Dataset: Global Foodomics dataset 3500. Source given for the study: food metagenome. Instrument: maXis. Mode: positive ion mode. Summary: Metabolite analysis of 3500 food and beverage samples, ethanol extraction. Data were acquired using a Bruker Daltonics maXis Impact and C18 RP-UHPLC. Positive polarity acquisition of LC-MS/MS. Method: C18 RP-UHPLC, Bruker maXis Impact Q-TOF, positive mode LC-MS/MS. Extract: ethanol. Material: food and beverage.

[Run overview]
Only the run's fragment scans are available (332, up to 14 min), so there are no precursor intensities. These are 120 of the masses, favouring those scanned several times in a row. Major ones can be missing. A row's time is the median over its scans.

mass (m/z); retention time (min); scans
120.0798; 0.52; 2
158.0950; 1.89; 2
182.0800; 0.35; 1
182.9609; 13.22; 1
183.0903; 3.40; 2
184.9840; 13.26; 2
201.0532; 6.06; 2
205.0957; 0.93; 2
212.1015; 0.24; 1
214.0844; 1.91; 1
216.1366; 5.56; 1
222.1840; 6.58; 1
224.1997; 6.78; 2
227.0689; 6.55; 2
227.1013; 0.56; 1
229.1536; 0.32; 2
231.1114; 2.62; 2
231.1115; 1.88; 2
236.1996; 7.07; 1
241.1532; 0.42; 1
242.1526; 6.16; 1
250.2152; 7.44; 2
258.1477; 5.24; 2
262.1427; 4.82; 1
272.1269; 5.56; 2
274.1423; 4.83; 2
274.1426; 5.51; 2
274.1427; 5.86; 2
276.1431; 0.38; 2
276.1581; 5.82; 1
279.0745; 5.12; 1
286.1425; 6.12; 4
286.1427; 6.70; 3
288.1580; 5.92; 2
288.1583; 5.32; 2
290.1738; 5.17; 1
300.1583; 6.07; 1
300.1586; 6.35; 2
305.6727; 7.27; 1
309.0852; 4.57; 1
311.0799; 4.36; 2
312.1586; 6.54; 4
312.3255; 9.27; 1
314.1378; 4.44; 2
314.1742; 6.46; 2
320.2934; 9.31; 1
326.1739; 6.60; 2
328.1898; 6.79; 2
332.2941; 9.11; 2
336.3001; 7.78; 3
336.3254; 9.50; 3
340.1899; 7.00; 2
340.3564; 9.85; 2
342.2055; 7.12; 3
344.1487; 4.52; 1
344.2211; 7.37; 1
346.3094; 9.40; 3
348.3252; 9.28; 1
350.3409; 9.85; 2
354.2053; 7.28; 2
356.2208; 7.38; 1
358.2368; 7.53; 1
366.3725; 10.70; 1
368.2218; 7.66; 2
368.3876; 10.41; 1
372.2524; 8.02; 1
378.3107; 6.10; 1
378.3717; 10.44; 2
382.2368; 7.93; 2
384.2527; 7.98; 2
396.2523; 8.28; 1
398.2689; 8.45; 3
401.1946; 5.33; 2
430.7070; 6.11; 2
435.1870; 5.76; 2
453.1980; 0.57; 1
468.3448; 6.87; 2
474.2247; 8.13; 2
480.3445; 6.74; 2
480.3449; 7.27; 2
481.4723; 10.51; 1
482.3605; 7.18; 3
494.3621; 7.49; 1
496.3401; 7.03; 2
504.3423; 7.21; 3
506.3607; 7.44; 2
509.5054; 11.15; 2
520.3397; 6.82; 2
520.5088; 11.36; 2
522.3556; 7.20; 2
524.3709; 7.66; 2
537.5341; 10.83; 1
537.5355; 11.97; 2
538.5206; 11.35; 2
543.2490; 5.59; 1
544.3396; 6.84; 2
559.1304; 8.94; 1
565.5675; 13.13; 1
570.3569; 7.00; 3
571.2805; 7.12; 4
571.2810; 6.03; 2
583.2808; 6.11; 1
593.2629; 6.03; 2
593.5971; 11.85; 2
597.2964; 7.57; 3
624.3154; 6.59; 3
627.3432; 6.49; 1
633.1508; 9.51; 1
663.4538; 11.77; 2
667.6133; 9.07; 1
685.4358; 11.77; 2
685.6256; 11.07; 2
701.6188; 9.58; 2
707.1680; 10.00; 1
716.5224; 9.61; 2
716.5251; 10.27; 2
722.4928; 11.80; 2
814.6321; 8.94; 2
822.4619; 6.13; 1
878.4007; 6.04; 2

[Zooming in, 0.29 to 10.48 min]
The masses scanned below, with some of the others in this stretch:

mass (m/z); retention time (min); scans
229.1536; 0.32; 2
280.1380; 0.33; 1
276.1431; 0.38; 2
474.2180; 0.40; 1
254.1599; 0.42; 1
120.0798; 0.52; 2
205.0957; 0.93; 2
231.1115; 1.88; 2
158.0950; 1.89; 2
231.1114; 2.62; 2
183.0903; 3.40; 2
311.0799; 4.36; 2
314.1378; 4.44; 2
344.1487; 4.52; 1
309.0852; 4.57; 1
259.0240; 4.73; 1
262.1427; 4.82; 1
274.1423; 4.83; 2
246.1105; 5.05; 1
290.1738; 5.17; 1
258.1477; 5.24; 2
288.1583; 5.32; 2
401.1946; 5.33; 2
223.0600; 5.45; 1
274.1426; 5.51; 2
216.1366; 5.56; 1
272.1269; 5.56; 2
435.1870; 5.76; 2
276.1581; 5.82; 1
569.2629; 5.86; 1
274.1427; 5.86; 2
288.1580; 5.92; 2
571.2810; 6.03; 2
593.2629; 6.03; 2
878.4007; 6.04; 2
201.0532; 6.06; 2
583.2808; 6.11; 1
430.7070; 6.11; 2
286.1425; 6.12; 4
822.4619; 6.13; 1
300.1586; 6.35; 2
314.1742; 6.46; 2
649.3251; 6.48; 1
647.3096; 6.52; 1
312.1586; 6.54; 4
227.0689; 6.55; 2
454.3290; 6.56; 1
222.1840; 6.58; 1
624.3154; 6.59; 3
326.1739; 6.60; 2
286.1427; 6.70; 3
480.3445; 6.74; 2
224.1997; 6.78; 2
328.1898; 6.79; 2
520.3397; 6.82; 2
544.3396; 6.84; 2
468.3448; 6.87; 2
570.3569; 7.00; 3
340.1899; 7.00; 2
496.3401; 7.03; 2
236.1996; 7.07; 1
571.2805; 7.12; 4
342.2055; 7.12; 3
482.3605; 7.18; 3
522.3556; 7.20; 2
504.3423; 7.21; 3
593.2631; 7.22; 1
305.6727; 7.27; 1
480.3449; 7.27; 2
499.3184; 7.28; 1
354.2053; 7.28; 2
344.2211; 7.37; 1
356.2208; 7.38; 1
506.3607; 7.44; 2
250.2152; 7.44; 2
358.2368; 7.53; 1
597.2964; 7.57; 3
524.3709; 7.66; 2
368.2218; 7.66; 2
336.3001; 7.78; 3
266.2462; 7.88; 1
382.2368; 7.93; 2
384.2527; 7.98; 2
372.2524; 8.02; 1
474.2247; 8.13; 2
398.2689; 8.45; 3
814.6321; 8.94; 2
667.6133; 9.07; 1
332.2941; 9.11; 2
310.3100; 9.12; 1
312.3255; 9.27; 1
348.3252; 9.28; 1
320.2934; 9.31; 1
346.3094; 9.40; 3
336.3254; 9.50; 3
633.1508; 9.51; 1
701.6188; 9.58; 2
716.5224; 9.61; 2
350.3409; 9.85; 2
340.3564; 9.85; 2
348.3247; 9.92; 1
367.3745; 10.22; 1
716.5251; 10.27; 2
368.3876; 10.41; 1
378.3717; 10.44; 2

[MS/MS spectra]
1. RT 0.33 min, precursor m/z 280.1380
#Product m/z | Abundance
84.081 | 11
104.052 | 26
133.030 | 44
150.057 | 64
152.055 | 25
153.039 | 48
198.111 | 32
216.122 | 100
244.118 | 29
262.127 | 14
Best ion formula, uncertain: C11H22NO7+. (p = 0.50).
Peak assignments: 84.081: C5H10N+ (loss of C6H12O7); 152.055: C4H10NO5+ (loss of C7H12O2); 153.039: C4H9O6+ (loss of C7H13NO); 198.111: C10H16NO3+; 216.122: C10H18NO4+ (loss of CH2O2 + H2O); 244.118: C11H18NO5+ (loss of 2 H2O); 262.127: C11H20NO6+ (loss of H2O)
Ranked candidates for C11H21NO7 [M+H]+: CC(C)C(NCC(=O)C(O)C(O)C(O)CO)C(=O)O: 0.06; N-(1-Deoxy-1-fructosyl)valine, CC(C)C(NCC1(O)OC(CO)C(O)C1O)C(=O)O: 0.05; N-(1-deoxy-fructopyranos-1-yl)-valine betaine, CC(C)C(NCC1(O)OCC(O)C(O)C1O)C(=O)O: 0.03; something else: 0.86

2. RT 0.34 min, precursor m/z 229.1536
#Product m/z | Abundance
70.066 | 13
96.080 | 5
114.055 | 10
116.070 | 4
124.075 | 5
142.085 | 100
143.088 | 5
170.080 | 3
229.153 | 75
Tentatively Tmap, CC(C(=O)N1CCCC1C(=O)[O-])[N+](C)(C)C (C11H21N2O3, [M]+). (p = 0.69).
Peak assignments: 70.066: C4H8N+ (loss of C7H13NO3); 96.080: C6H10N+ (loss of C5H11NO3); 114.055: C5H8NO2+ (loss of C6H13NO); 124.075: C7H10NO+ (loss of C4H11NO2); 142.085: C7H12NO2+ (loss of C4H9NO); 229.153: C11H21N2O3+ precursor
Ranked candidates: Tmap, CC(C(=O)N1CCCC1C(=O)[O-])[N+](C)(C)C as [M]+: 0.69; C[N+](C)(C)CCC(=O)N1CCCC1C(=O)O as [M]+ (in silico): 0.03; something else: 0.28

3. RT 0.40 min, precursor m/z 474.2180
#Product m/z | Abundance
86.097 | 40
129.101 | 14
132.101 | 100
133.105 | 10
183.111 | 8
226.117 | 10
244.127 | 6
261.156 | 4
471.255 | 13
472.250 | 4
Ion C19H32N5O9+, likely [M+H]+ of C19H31N5O9; structure open. A better scan would help confirm this. (p = 0.91).
Peak assignments: 86.097: C5H12N+; 129.101: C6H13N2O+; 132.101: C6H14NO2+; 183.111: C9H15N2O2+; 226.117: C10H16N3O3+; 244.127: C10H18N3O4+
Ranked candidates for C19H31N5O9 [M+H]+: CC(C)C(N)C(=O)NC(CC(=O)O)C(=O)NCC(=O)N1CCCC1C(=O)NC(CO)C(=O)O (in silico): 0.16; something else: 0.84

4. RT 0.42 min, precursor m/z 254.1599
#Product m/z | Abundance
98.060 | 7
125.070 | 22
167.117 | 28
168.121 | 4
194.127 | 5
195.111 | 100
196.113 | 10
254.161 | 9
[M+H]+ of C11H19N5O2; a weak lead is Verpacamide A, NC(N)=NCCCC1NC(=O)C2CCCN2C1=O or something close to it. (p = 0.68).
Peak assignments: 98.060: C5H8NO+ (loss of C6H12N4O); 125.070: C6H9N2O+ (loss of C5H11N3O); 167.117: C9H15N2O+ (loss of C2H5N3O); 194.127: C10H16N3O+ (loss of CH4N2O); 195.111: C10H15N2O2+ (loss of CH5N3); 254.161: C11H20N5O2+ precursor

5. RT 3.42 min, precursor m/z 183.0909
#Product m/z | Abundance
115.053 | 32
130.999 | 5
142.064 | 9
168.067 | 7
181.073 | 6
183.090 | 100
[M+H]+ of C12H10N2, probably Harman, Cc1nccc2c1[nH]c1ccccc12. (p = 0.90).
Peak assignments: 115.053: C9H7+ (loss of C3H4N2); 142.064: C10H8N+ (loss of C2H3N); 183.090: C12H11N2+ precursor
Ranked candidates for C12H10N2 [M+H]+: Harman, Cc1nccc2c1[nH]c1ccccc12: 0.90; something else: 0.10

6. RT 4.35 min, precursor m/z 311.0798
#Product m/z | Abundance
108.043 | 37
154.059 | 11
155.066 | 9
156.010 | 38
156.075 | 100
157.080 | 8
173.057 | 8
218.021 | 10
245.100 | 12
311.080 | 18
[M+H]+ of C12H14N4O4S, probably Sulfadimethoxine, COc1cc(NS(=O)(=O)c2ccc(N)cc2)nc(OC)n1. (p = 0.79). Class: Benzene and substituted derivatives.
Peak assignments: 108.043: C6H6NO+; 154.059: C6H8N3O2+ (piece *Nc1cc(OC)nc(OC)n1); 156.010: C6H6NO2S+ (piece *S(=O)(=O)c1ccc(N)cc1); 156.075: C6H10N3O2+ (piece *Nc1cc(OC)nc(OC)n1); 218.021: C6H8N3O4S+ (piece *S(=O)(=O)Nc1cc(OC)nc(OC)n1); 245.100: C12H13N4O2+ (loss of H2O2S); 311.080: C12H15N4O4S+ precursor
Ranked candidates for C12H14N4O4S [M+H]+: Sulfadimethoxine, COc1cc(NS(=O)(=O)c2ccc(N)cc2)nc(OC)n1: 0.79; sulphamoprine, COc1cc(OC)nc(NS(=O)(=O)c2ccc(N)cc2)n1: 0.09; Sulfadoxine, COc1ncnc(NS(=O)(=O)c2ccc(N)cc2)c1OC: 0.05; something else: 0.07

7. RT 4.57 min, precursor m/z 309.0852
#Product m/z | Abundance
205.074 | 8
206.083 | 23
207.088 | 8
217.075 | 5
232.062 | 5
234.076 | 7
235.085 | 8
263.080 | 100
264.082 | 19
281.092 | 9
[M+H]+ of C17H12N2O4, probably Flazin, O=C(O)c1cc2c([nH]c3ccccc32)c(-c2ccc(CO)o2)n1. (p = 0.81).
Peak assignments: 205.074: C14H9N2+ (loss of C3H4O4); 217.075: C15H9N2+ (loss of C2H4O4); 235.085: C15H11N2O+ (loss of C2H2O3); 263.080: C16H11N2O2+ (loss of CH2O2); 281.092: C16H13N2O3+ (loss of CO)
Ranked candidates for C17H12N2O4 [M+H]+: Flazin, O=C(O)c1cc2c([nH]c3ccccc32)c(-c2ccc(CO)o2)n1: 0.81; something else: 0.19

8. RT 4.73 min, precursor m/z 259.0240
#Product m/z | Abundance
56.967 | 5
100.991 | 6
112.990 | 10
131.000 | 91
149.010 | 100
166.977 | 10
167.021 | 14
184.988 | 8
Reads as metal adduct ion. (p = 0.82)

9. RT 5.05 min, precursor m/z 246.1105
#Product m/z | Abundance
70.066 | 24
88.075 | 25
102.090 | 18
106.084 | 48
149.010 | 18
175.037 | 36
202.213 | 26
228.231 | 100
Best ion formula, uncertain: C14H16NO3+. A better scan would help confirm this.

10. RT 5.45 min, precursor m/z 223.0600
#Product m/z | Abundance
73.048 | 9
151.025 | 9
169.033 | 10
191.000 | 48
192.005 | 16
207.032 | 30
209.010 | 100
Probably not a sample metabolite as such: iron adduct ion, FeC7H19O4+. A better scan would help confirm this. (p = 0.66)

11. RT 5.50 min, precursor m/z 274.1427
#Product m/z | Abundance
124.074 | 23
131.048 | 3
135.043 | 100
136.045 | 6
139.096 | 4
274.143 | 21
[M+H]+ of C16H19NO3, probably Piperamide-C5:1, O=C(C=CCCc1ccc2c(c1)OCO2)N1CCCC1. (p = 0.71).
Peak assignments: 124.074: C7H10NO+ (piece *C=CC(=O)N1CCCC1); 135.043: C8H7O2+ methylenedioxybenzyl or methoxybenzoyl; 274.143: C16H20NO3+ precursor
Ranked candidates for C16H19NO3 [M+H]+: Piperamide-C5:1, O=C(C=CCCc1ccc2c(c1)OCO2)N1CCCC1: 0.71; something else: 0.29

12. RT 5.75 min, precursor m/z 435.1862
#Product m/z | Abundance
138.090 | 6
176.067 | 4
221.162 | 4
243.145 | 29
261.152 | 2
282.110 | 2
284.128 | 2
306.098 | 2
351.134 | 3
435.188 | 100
Best ion formula, uncertain: C23H28N2NaO5+. This ion alone may not settle the call. (p = 0.83).
Peak assignments: 138.090: C8H12NO+; 176.067: C8H11NNaO2+; 284.128: C17H18NO3+ (loss of C6H10NNaO2); 435.188: C23H28N2NaO5+ precursor

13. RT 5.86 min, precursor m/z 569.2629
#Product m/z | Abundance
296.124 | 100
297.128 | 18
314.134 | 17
Best ion formula, uncertain: C32H38N2NaO6+. (p = 0.81)

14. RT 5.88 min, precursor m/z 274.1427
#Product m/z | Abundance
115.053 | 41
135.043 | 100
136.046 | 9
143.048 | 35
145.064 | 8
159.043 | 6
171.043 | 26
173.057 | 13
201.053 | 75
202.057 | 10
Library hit: Piperlonguminine; C16H19NO3; [M+H]+; CC(C)CNC(=O)C=CC=Cc1ccc2c(c1)OCO2.
Peak assignments: 115.053: C9H7+ (loss of C7H13NO3); 135.043: C8H7O2+ (loss of C8H13NO); 143.048: C10H7O+ (loss of C6H13NO2); 145.064: C10H9O+ (loss of C6H11NO2); 159.043: C10H7O2+ (loss of C6H13NO); 171.043: C11H7O2+ (loss of C5H13NO); 173.057: C11H9O2+ (piece *C=CC=Cc1ccc2c(c1)OCO2); 201.053: C12H9O3+ (piece *C(=O)C=CC=Cc1ccc2c(c1)OCO2)

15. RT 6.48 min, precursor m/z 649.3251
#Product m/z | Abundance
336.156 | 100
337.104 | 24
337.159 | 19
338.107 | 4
Best ion formula, uncertain: C38H46N2NaO6+. (p = 0.83)

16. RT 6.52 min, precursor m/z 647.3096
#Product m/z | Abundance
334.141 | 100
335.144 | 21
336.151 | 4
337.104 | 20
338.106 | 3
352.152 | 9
Candidate ion formulas, none certain: C27H51O17+ 0.25. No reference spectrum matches.

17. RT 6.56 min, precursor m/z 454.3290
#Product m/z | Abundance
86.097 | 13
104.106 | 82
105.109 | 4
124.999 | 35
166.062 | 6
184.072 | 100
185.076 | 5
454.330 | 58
Likely the lipid LPC O-14:0 (C22H48NO6P, [M+H]+). (p = 0.80).
Peak assignments: 86.097: C5H12N+; 104.106: C5H14NO+; 124.999: C2H6O4P+; 166.062: C5H13NO3P+; 454.330: C22H49NO6P+ precursor

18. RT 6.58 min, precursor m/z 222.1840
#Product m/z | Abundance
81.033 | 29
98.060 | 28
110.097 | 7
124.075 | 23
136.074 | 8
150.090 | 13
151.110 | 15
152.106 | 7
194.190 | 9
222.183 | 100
Likely the lipid FA 10:2 amide of pyrrolidine (C14H23NO, [M+H]+). (p = 0.82).
Peak assignments: 81.033: C5H5O+ (loss of C9H19N); 98.060: C5H8NO+ (loss of C9H16); 110.097: C7H12N+ (loss of C7H12O); 124.075: C7H10NO+ (loss of C7H14); 136.074: C8H10NO+ (loss of C6H14); 150.090: C9H12NO+ (loss of C5H12); 151.110: C10H15O+ (loss of C4H9N); 152.106: C9H14NO+ (loss of C5H10); 194.190: C13H24N+ (loss of CO); 222.183: C14H24NO+ precursor

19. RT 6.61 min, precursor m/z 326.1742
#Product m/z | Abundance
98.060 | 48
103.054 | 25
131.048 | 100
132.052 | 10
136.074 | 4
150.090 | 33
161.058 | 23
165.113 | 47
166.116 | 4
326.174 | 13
[M+H]+ of C20H23NO3, probably O=C(C=CC=CCCC=Cc1ccc2c(c1)OCO2)N1CCCC1. (p = 0.70). Class: Benzodioxoles.
Peak assignments: 98.060: C5H8NO+ (piece *C(=O)N1CCCC1); 103.054: C8H7+; 131.048: C9H7O+ (loss of C11H17NO2); 136.074: C8H10NO+ (loss of C12H14O2); 150.090: C9H12NO+ (piece *C=CC=CC(=O)N1CCCC1); 161.058: C10H9O2+ (piece *CC=Cc1ccc2c(c1)OCO2); 326.174: C20H24NO3+ precursor
Ranked candidates for C20H23NO3 [M+H]+: O=C(C=CC=CCCC=Cc1ccc2c(c1)OCO2)N1CCCC1: 0.70; something else: 0.30

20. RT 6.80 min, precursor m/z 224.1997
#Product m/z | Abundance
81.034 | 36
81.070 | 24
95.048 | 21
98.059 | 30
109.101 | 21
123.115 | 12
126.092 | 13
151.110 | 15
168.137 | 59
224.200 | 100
Likely the lipid FA 10:2 amide of isobutylamine (C14H25NO, [M+H]+). (p = 0.77).
Peak assignments: 81.034: C5H5O+ (loss of C9H21N); 81.070: C6H9+ (loss of C8H17NO); 95.048: C6H7O+ (loss of C8H19N); 98.059: C5H8NO+ (loss of C9H18); 109.101: C8H13+ (loss of C6H13NO); 123.115: C9H15+ (loss of C5H11NO); 126.092: C7H12NO+ (loss of C7H14); 151.110: C10H15O+ (loss of C4H11N); 168.137: C10H18NO+ (loss of C4H8); 224.200: C14H26NO+ precursor

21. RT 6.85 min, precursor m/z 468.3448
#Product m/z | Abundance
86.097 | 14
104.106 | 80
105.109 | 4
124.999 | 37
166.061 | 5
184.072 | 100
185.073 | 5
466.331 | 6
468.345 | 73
A weak lead: LPC O-15:0, C23H50NO6P, [M+H]+. (p = 0.61).
Peak assignments: 86.097: C5H12N+; 104.106: C5H14NO+; 124.999: C2H6O4P+; 166.061: C5H13NO3P+; 184.072: C5H15NO4P+; 468.345: C23H51NO6P+ precursor

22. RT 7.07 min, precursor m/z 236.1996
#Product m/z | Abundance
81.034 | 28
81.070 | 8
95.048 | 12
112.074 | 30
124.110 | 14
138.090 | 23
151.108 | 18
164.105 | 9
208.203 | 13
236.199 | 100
Likely the lipid FA 10:2 amide of piperidine (C15H25NO, [M+H]+). (p = 0.76).
Peak assignments: 81.034: C5H5O+ (loss of C10H21N); 81.070: C6H9+ (loss of C9H17NO); 95.048: C6H7O+ (loss of C9H19N); 112.074: C6H10NO+ (loss of C9H16); 124.110: C8H14N+ (loss of C7H12O); 138.090: C8H12NO+ (loss of C7H14); 164.105: C10H14NO+ (loss of C5H12); 208.203: C14H26N+ (loss of CO); 236.199: C15H26NO+ precursor

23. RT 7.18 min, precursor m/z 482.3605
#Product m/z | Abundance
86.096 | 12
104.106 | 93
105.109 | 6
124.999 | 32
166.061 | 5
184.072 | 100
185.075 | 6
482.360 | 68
Lipid LPC O-16:0 (C24H52NO6P, [M+H]+), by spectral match.
Peak assignments: 86.096: C5H12N+; 104.106: C5H14NO+; 124.999: C2H6O4P+; 166.061: C5H13NO3P+; 184.072: C5H15NO4P+; 482.360: C24H53NO6P+ precursor

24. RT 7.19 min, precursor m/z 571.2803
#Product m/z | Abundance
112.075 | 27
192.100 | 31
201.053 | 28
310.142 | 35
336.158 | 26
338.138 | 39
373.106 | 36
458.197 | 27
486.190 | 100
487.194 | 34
[M+H]+ of C34H38N2O6; a weak lead is O=C(C1C=CC(c2ccc3c(c2)OCO3)C(C=Cc2ccc3c(c2)OCO3)C1C(=O)N1CCCCC1)N1CCCCC1 or something close to it. A better scan would help confirm this. (p = 0.51).
Peak assignments: 112.075: C6H10NO+; 192.100: C11H14NO2+; 201.053: C12H9O3+; 310.142: C19H20NO3+; 336.158: C21H22NO3+; 338.138: C20H20NO4+; 373.106: C23H17O5+ (loss of C11H22N2O); 458.197: C28H28NO5+ (loss of C6H11NO); 486.190: C29H28NO6+ (loss of C5H11N)
Ranked candidates for C34H38N2O6 [M+H]+: O=C(C1C=CC(c2ccc3c(c2)OCO3)C(C=Cc2ccc3c(c2)OCO3)C1C(=O)N1CCCCC1)N1CCCCC1: 0.26; O=C(C1C=CC(c2ccc3c(c2)OCO3)C(C(=O)N2CCCCC2)C1C=Cc1ccc2c(c1)OCO2)N1CCCCC1: 0.12; Pipercyclobutanamide A(rel), O=C(C=CC1C(C=Cc2ccc3c(c2)OCO3)C(C(=O)N2CCCCC2)C1c1ccc2c(c1)OCO2)N1CCCCC1: 0.05; O=C(C=CC1C(c2ccc3c(c2)OCO3)C=CC(C(=O)N2CCCCC2)C1c1ccc2c(c1)OCO2)N1CCCCC1: 0.04; O=C(C1C(C=Cc2ccc3c(c2)OCO3)C(C=Cc2ccc3c(c2)OCO3)C1C(=O)N1CCCCC1)N1CCCCC1: 0.03; something else: 0.50

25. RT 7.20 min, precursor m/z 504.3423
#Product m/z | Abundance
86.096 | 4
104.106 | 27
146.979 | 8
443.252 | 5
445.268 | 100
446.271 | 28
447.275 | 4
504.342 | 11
Appears at about the same time as scan 23, and the two masses fit one molecule, C24H52NO6P, as [M+H]+ there and [M+Na]+ here. A weak lead: LPC O-16:0, C24H52NO6P, [M+Na]+. (p = 0.62).
Peak assignments: 104.106: C5H14NO+; 146.979: C2H5NaO4P+; 445.268: C21H43NaO6P+ (loss of C3H9N); 504.342: C24H52NNaO6P+ precursor

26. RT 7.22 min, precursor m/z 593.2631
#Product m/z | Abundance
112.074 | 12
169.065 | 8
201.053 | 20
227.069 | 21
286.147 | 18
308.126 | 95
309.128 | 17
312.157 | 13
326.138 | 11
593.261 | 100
Best ion formula, uncertain: C34H38N2NaO6+. (p = 0.88).
Peak assignments: 169.065: C12H9O+; 201.053: C12H9O3+; 227.069: C14H11O3+; 593.261: C34H38N2NaO6+ precursor

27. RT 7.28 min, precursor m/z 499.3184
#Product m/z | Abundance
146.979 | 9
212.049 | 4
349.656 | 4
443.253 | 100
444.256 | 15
Best ion formula, uncertain: C25H49NaO6P+. This ion alone may not settle the call. (p = 0.66).
Peak assignments: 146.979: C2H5NaO4P+; 443.253: C21H41NaO6P+ (loss of C4H8)

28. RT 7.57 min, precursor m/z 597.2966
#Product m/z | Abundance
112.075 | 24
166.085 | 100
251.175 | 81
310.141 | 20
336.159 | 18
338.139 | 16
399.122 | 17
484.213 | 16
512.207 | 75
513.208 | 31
Ion C36H41N2O6+, likely [M+H]+ of C36H40N2O6; structure open. (p = 0.85). Class: Benzodioxoles.
Peak assignments: 112.075: C6H10NO+; 166.085: C9H12NO2+; 310.141: C19H20NO3+; 399.122: C25H19O5+ (loss of C11H22N2O); 484.213: C30H30NO5+ (loss of C6H11NO); 512.207: C31H30NO6+ (loss of C5H11N)

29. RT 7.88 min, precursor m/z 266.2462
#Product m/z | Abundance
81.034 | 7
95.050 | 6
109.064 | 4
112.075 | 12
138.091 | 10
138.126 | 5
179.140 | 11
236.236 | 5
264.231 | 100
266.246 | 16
Best ion formula, uncertain: C17H32NO+.

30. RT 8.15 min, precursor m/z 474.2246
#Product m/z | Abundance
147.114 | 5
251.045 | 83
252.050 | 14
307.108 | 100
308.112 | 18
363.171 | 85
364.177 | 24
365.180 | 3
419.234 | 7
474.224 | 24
Best ion formula, uncertain: C27H33NNaO5+. This ion alone may not settle the call. (p = 0.85)

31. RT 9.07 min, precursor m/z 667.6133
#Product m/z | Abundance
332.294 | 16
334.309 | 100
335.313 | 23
A weak lead: FA 18:2 amide of pyrrolidine, C22H39NO, [2M+H]+. This ion alone may not settle the call. (p = 0.50).
Peak assignments: 332.294: C22H38NO+; 334.309: C22H40NO+

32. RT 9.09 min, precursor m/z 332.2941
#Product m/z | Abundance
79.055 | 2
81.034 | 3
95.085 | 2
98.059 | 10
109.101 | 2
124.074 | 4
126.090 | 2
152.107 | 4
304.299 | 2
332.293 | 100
Likely the lipid FA 18:3 amide of pyrrolidine (C22H37NO, [M+H]+). (p = 0.73).
Peak assignments: 79.055: C6H7+; 81.034: C5H5O+; 95.085: C7H11+; 98.059: C5H8NO+; 109.101: C8H13+; 124.074: C7H10NO+; 126.090: C7H12NO+; 152.107: C9H14NO+ (loss of C13H24); 304.299: C21H38N+ (loss of CO); 332.293: C22H38NO+ precursor

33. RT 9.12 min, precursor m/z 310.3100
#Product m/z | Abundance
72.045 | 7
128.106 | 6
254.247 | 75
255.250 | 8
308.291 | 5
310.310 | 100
Ion C20H40NO+, likely [M+H]+ of C20H39NO; structure open. (p = 0.90).
Peak assignments: 72.045: C3H6NO+; 128.106: C7H14NO+ (loss of C13H26); 254.247: C16H32NO+ (loss of C4H8); 310.310: C20H40NO+ precursor

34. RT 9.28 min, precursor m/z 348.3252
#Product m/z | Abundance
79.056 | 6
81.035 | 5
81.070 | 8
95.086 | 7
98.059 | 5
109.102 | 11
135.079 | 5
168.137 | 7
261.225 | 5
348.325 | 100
Best ion formula, uncertain: C23H42NO+. (p = 0.50).
Peak assignments: 81.035: C5H5O+; 81.070: C6H9+; 95.086: C7H11+; 98.059: C5H8NO+; 109.102: C8H13+; 135.079: C9H11O+; 168.137: C10H18NO+ (loss of C13H24); 348.325: C23H42NO+ precursor

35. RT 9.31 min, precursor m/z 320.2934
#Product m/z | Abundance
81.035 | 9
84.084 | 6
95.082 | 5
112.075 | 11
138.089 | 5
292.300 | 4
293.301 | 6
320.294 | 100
Best ion formula, uncertain: C19H39NNaO+. This ion alone may not settle the call.

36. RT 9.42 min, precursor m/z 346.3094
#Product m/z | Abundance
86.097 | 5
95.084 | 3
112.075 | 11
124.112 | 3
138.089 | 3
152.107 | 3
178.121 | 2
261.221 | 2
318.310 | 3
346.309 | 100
Ion C23H40NO+, likely [M+H]+ of C23H39NO; structure open. (p = 0.88). Class: Piperidines.
Peak assignments: 86.097: C5H12N+; 95.084: C7H11+; 112.075: C6H10NO+; 124.112: C8H14N+; 138.089: C8H12NO+; 152.107: C9H14NO+ (loss of C14H26); 178.121: C11H16NO+ (loss of C12H24); 261.221: C18H29O+ (loss of C5H11N); 318.310: C22H40N+ (loss of CO); 346.309: C23H40NO+ precursor

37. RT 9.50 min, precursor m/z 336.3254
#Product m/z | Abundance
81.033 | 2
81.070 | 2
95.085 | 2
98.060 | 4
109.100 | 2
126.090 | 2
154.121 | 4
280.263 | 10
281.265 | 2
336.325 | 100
[M+H]+ of FA 18:2 amide of isobutylamine, C22H41NO. (p = 0.90).
Peak assignments: 81.033: C5H5O+; 81.070: C6H9+; 95.085: C7H11+; 98.060: C5H8NO+; 109.100: C8H13+; 126.090: C7H12NO+; 154.121: C9H16NO+ (loss of C13H26); 280.263: C18H34NO+ (loss of C4H8); 336.325: C22H42NO+ precursor

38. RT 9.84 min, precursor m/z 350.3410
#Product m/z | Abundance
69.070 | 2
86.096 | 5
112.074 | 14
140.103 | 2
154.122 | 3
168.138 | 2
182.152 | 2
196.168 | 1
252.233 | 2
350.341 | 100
Likely the lipid FA 18:1 amide of piperidine (C23H43NO, [M+H]+). (p = 0.84).
Peak assignments: 69.070: C5H9+; 86.096: C5H12N+; 112.074: C6H10NO+; 154.122: C9H16NO+ (loss of C14H28); 168.138: C10H18NO+ (loss of C13H26); 182.152: C11H20NO+ (loss of C12H24); 196.168: C12H22NO+ (loss of C11H22); 252.233: C16H30NO+ (loss of C7H14); 350.341: C23H44NO+ precursor

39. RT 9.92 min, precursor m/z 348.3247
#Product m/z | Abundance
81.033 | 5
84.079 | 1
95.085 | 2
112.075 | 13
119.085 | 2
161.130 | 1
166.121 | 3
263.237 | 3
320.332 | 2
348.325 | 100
The ion is C23H42NO+. (p = 1.00). Class: Piperidines.
Peak assignments: 81.033: C5H5O+; 84.079: C5H10N+; 95.085: C7H11+; 112.075: C6H10NO+; 119.085: C9H11+; 161.130: C12H17+ (loss of C11H25NO); 166.121: C10H16NO+ (loss of C13H26); 263.237: C18H31O+ (loss of C5H11N); 320.332: C22H42N+ (loss of CO); 348.325: C23H42NO+ precursor

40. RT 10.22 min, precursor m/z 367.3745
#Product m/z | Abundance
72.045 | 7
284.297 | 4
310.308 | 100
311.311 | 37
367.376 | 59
Best ion formula, uncertain: C24H48NO+. What was isolated is the M+1 isotope of that ion. (p = 0.53)

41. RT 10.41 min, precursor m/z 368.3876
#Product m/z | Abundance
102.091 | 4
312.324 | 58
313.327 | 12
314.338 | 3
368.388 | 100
The ion is C24H50NO+. (p = 0.99).
Peak assignments: 102.091: C5H12NO+; 312.324: C20H42NO+ (loss of C4H8); 314.338: C20H44NO+ (loss of C4H6); 368.388: C24H50NO+ precursor
Ranked candidates for C24H49NO [M+H]+: N-butylicosanamide, CCCCCCCCCCCCCCCCCCCC(=O)NCCCC: 0.08; N-tert-butylicosanamide, CCCCCCCCCCCCCCCCCCCC(=O)NC(C)(C)C: 0.04; something else: 0.88

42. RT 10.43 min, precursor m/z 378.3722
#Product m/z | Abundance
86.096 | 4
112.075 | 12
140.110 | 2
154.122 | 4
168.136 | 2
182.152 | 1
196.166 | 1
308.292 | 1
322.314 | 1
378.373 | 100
A weak lead: FA 20:1 amide of piperidine, C25H47NO, [M+H]+. (p = 0.67).
Peak assignments: 86.096: C5H12N+; 112.075: C6H10NO+; 154.122: C9H16NO+; 168.136: C10H18NO+; 182.152: C11H20NO+ (loss of C14H28); 196.166: C12H22NO+ (loss of C13H26); 308.292: C20H38NO+ (loss of C5H10); 378.373: C25H48NO+ precursor

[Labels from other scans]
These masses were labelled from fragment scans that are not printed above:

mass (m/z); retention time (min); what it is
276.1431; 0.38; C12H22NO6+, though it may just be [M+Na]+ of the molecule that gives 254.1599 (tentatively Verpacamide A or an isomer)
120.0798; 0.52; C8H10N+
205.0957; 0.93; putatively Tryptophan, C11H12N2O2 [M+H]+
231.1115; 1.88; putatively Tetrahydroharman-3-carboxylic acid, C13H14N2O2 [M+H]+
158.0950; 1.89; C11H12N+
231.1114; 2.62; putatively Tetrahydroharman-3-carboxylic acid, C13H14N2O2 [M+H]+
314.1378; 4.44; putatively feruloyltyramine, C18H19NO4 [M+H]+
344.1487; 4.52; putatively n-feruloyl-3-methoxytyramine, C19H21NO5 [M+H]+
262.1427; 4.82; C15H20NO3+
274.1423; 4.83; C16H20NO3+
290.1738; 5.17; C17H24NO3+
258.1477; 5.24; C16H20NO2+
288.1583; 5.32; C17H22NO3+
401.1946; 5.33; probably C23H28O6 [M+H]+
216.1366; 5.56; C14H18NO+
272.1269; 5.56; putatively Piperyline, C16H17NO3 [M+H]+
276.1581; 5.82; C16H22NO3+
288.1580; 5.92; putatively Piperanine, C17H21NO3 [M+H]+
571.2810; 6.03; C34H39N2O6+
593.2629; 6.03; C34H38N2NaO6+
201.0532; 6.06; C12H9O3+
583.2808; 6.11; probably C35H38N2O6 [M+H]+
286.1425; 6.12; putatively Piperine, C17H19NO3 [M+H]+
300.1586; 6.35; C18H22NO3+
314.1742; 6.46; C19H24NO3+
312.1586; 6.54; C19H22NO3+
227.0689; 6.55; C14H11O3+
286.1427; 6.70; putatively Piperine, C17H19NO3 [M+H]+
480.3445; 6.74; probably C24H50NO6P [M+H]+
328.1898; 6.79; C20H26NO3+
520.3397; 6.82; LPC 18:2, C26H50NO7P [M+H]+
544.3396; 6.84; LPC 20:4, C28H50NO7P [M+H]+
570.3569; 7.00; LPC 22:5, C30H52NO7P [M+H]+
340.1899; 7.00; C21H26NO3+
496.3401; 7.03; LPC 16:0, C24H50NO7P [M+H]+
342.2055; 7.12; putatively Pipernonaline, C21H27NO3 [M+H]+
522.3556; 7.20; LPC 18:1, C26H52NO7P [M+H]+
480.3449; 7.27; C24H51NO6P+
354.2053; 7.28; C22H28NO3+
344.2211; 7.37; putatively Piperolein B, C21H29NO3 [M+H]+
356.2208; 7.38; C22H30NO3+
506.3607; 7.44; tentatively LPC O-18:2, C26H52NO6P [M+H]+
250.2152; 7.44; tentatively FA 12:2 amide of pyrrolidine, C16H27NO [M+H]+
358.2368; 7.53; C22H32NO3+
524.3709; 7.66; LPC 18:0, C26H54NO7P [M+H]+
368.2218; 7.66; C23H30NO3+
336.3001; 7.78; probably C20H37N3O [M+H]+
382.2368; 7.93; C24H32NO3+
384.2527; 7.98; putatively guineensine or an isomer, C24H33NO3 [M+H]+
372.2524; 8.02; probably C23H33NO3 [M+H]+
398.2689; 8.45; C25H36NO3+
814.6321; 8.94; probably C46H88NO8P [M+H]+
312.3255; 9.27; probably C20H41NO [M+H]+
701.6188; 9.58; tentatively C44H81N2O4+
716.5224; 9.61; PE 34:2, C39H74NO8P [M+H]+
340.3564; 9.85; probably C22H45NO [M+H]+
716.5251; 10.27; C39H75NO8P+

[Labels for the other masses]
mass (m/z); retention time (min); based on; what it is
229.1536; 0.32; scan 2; tentatively Tmap, C11H21N2O3 [M]+
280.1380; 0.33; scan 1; tentatively C11H22NO7+
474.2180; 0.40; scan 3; probably C19H31N5O9 [M+H]+
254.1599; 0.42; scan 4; tentatively Verpacamide A or an isomer, C11H19N5O2 [M+H]+
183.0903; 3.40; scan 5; likely Harman, C12H10N2 [M+H]+
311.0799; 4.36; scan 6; likely Sulfadimethoxine, C12H14N4O4S [M+H]+, often an added standard
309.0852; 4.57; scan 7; likely Flazin, C17H12N2O4 [M+H]+
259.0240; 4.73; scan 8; probably a metal adduct ion
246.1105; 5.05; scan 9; tentatively C14H16NO3+
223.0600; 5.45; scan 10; probably an iron adduct ion
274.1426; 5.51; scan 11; likely Piperamide-C5:1, C16H19NO3 [M+H]+
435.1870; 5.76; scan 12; tentatively C23H28N2NaO5+
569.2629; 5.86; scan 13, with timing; probably [2M+Na]+ of the molecule that gives 274.1427 (putatively Piperlonguminine)
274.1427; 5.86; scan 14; putatively Piperlonguminine, C16H19NO3 [M+H]+
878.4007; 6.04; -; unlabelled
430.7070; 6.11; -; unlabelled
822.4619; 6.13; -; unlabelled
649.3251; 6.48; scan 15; tentatively C38H46N2NaO6+
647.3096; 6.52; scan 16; unlabelled
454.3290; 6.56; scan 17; likely LPC O-14:0, C22H48NO6P [M+H]+
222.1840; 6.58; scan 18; likely FA 10:2 amide of pyrrolidine, C14H23NO [M+H]+
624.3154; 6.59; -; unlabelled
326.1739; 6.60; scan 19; likely O=C(C=CC=CCCC=Cc1ccc2c(c1)OCO2)N1CCCC1, C20H23NO3 [M+H]+
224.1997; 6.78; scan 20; likely FA 10:2 amide of isobutylamine, C14H25NO [M+H]+
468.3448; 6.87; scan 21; tentatively LPC O-15:0, C23H50NO6P [M+H]+
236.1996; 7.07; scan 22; likely FA 10:2 amide of piperidine, C15H25NO [M+H]+
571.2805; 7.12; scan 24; tentatively O=C(C1C=CC(c2ccc3c(c2)OCO3)C(C=Cc2ccc3c(c2)OCO3)C1C(=O)N1CCCCC1)N1CCCCC1 or an isomer, C34H38N2O6 [M+H]+
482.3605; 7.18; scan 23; putatively LPC O-16:0, C24H52NO6P [M+H]+
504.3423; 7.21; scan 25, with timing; probably [M+Na]+ of the molecule that gives 482.3605 (putatively LPC O-16:0)
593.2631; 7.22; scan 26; tentatively C34H38N2NaO6+
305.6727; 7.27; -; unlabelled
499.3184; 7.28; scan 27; tentatively C25H49NaO6P+
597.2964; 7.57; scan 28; probably C36H40N2O6 [M+H]+
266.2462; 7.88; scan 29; tentatively C17H32NO+
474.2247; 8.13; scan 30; tentatively C27H33NNaO5+
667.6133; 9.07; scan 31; tentatively FA 18:2 amide of pyrrolidine, C22H39NO [2M+H]+
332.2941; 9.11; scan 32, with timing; likely FA 18:3 amide of pyrrolidine, C22H37NO [M+H]+, though it may just be [M+Na]+ of the molecule that gives 310.3100 (C20H39NO)
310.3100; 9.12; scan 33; probably C20H39NO [M+H]+
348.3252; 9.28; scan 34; tentatively C23H42NO+
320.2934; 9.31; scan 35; tentatively C19H39NNaO+
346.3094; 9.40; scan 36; probably C23H39NO [M+H]+
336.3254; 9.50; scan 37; FA 18:2 amide of isobutylamine, C22H41NO [M+H]+
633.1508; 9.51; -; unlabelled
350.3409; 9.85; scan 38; likely FA 18:1 amide of piperidine, C23H43NO [M+H]+
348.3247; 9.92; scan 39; C23H42NO+
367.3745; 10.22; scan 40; perhaps an isotope peak of C24H48NO+
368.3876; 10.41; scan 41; C24H50NO+
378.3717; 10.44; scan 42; tentatively FA 20:1 amide of piperidine, C25H47NO [M+H]+, usually a lab contaminant

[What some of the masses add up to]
- At 5.86 min, 2 masses probably come from one molecule, putatively Piperlonguminine (C16H19NO3): 274.1427 [M+H]+ and 569.2629 [2M+Na]+.
- At 7.18 min, 2 masses probably come from one molecule, putatively LPC O-16:0 (C24H52NO6P): 482.3605 [M+H]+ and 504.3423 [M+Na]+.